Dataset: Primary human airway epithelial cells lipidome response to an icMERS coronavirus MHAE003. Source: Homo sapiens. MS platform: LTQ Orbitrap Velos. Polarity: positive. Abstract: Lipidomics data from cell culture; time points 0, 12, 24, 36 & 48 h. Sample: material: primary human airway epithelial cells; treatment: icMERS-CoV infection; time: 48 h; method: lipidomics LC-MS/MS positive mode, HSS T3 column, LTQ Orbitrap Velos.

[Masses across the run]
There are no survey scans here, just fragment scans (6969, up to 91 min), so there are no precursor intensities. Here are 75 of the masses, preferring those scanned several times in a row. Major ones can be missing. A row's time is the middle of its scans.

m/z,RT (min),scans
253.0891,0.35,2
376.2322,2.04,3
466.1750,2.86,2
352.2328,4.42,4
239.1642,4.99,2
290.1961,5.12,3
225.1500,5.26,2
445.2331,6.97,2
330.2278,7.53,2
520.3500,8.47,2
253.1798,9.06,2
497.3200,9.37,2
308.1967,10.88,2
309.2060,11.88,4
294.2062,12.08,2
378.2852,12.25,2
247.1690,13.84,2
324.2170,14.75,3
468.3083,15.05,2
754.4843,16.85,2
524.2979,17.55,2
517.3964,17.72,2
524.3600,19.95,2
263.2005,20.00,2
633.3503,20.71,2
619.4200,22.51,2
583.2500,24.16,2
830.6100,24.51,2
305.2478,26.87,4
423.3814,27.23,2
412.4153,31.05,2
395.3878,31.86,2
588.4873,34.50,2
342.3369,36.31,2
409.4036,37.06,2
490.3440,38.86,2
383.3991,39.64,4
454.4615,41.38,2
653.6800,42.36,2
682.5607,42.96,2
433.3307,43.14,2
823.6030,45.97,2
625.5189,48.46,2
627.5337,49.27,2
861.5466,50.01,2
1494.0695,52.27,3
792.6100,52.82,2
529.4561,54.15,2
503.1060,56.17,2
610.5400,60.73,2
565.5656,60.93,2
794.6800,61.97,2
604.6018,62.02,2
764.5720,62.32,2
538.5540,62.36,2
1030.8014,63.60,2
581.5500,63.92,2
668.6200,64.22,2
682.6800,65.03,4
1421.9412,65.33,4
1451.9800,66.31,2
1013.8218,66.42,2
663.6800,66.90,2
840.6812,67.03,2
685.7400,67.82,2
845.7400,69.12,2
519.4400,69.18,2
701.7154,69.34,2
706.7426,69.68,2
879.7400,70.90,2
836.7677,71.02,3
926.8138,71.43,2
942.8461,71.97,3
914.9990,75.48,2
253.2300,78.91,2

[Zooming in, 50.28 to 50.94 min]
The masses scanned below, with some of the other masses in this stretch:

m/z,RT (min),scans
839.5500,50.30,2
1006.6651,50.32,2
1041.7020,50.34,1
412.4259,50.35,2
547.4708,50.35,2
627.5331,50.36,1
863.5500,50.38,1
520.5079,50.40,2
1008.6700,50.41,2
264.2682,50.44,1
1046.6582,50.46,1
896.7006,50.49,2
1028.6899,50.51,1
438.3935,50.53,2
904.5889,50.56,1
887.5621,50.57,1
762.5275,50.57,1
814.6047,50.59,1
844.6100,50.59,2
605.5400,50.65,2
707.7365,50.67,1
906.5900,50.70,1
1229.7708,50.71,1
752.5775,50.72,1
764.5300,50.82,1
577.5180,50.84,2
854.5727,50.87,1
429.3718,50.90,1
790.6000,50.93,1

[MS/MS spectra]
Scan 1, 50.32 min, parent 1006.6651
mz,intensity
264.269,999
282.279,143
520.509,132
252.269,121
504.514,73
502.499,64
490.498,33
Likely formula C52H97NO18 ([M+H-H2O]+, ion C52H96NO17+). Estimated probability 0.98.
Candidates for C52H97NO18 [M+H-H2O]+, with the chance of each:
  0.24 CCCCCCCCCCCCCC=CC(O)C(COC1OC(CO)C(OC2OC(CO)C(OC3OC(CO)C(O)C(O)C3O)C(O)C2O)C(O)C1O)NC(=O)CCCCCCCCCCCCCCC
  0.06 iGb3Cer d18:1/16:0, CCCCCCCCCCCCCC=CC(O)C(COC1OC(CO)C(OC2OC(CO)C(O)C(OC3OC(CO)C(O)C(O)C3O)C2O)C(O)C1O)NC(=O)CCCCCCCCCCCCCCC
  0.04 CCCCCCCCCCCCCC=CC(O)C(COC1OC(COC2OC(COC3OC(CO)C(O)C(O)C3O)C(O)C(O)C2O)C(O)C(O)C1O)NC(=O)CCCCCCCCCCCCCCC
  0.66 other
Peaks:
  252.269 = C17H34N+
  264.269 = C18H34N+
  282.279 = C18H36NO+
  502.499 = C34H64NO+
  504.514 = C34H66NO+

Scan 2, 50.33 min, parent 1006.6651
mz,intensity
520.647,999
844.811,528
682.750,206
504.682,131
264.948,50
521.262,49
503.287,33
Ion formula C52H96NO17+; adduct and structure open. This scan alone may not settle the call. Some main peaks are unassigned, so the spectrum may be mixed.

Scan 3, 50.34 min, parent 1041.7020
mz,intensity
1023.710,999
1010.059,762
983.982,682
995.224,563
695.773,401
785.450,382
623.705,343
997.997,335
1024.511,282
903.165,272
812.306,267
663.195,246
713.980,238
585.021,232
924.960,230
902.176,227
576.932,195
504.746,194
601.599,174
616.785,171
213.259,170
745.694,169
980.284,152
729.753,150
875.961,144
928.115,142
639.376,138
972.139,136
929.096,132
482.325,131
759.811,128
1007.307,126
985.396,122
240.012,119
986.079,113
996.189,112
Ion formula probably C52H101N2O18+. Another ion of the same compound would help confirm this. Some main peaks are unassigned, so the spectrum may be mixed.

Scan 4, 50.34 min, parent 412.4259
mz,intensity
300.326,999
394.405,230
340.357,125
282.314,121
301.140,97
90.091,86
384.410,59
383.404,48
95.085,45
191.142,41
Fragments with one fitting formula: 90.091 C4H12NO+. Ranked ion formulas (unconfirmed): C25H54N3O+ 0.22. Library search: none.

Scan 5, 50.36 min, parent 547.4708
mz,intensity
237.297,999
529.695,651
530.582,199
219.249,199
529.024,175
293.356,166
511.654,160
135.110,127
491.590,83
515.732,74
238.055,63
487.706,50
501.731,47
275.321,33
Ion formula C35H63O4+; adduct and structure open. This scan alone may not settle the call. Some main peaks are unassigned, so the spectrum may be mixed.

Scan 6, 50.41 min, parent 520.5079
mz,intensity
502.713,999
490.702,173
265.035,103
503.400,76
Ion formula probably C34H66NO2+. Some main peaks are unassigned, so the spectrum may be mixed.

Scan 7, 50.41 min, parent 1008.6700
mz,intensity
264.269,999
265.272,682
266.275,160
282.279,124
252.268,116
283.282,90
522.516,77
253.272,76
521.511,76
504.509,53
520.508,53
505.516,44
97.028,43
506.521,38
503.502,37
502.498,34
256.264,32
Likely formula C52H97NO18 ([M+H-H2O]+, ion C52H96NO17+). The selected precursor is its M+2 isotope peak. Estimated probability 0.73.

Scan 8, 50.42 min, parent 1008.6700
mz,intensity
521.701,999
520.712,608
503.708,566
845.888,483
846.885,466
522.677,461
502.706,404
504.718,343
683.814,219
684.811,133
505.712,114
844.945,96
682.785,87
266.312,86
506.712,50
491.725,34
Ion formula probably C52H96NO17+. The selected precursor is its M+2 isotope peak.

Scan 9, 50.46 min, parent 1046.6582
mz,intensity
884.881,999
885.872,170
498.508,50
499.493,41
Ion formula probably C52H97NNaO18+. This scan alone may not settle the call.

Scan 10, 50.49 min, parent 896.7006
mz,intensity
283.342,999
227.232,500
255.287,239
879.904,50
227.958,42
Ion formula probably C48H98NO13+. This scan alone may not settle the call. Some main peaks are unassigned, so the spectrum may be mixed.

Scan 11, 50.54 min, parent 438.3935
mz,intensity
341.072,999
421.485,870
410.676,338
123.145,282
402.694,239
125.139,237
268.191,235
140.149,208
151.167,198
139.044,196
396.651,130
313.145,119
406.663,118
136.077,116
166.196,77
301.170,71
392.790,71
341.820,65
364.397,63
Ion formula C27H52NO3+; adduct and structure open. This scan alone may not settle the call. Some main peaks are unassigned, so the spectrum may be mixed.

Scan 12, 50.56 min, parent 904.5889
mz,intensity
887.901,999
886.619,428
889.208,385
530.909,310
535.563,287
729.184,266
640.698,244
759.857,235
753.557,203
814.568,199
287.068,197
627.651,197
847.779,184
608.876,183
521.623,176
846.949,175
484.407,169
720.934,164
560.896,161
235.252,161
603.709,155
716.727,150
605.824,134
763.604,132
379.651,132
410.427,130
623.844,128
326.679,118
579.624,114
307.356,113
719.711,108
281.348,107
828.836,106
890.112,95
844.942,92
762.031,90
Ion formula probably C47H87NO13P+. Some main peaks are unassigned, so the spectrum may be mixed.

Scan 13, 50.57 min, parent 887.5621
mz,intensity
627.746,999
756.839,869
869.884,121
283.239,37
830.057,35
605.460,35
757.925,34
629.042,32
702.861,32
Ion formula probably C52H80NaO10+. Some main peaks are unassigned, so the spectrum may be mixed.

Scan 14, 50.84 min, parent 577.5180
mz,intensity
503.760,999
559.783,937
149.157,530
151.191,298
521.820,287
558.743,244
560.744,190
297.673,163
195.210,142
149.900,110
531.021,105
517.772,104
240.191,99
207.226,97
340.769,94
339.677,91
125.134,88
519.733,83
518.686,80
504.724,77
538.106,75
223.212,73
Likely inorganic or metal-containing ion. Estimated probability 0.65.

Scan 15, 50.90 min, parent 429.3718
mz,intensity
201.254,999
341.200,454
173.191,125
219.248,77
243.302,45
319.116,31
Ion formula probably C29H49O2+. This scan alone may not settle the call. Some main peaks are unassigned, so the spectrum may be mixed.

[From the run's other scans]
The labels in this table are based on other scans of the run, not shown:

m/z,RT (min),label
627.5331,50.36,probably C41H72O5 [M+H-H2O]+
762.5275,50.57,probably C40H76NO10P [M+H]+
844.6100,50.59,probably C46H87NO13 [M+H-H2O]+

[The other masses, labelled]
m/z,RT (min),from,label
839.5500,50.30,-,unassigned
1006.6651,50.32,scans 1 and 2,probably C52H97NO18 [M+H-H2O]+
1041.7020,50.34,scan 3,tentatively C52H101N2O18+ (the spectrum may be mixed)
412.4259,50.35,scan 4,unassigned
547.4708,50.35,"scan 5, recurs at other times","probably C35H63O4+ (the spectrum may be mixed) (perhaps background, or a peak's tail)"
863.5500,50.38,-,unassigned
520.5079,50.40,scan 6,tentatively C34H66NO2+ (the spectrum may be mixed)
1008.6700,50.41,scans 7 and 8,perhaps an isotope peak of C52H96NO17+
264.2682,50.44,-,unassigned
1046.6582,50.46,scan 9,tentatively C52H97NNaO18+
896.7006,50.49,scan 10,tentatively C48H98NO13+ (the spectrum may be mixed)
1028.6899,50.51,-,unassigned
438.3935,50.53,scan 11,probably C27H52NO3+ (the spectrum may be mixed)
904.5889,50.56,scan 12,tentatively C47H87NO13P+ (the spectrum may be mixed)
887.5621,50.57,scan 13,tentatively C52H80NaO10+ (the spectrum may be mixed)
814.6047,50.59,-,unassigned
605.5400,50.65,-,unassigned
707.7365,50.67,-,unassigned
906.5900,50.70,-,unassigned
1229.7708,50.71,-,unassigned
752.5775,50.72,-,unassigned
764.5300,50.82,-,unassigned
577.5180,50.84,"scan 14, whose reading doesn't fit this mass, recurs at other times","unassigned (perhaps background, or a peak's tail)"
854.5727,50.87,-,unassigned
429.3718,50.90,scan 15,tentatively C29H49O2+ (the spectrum may be mixed)
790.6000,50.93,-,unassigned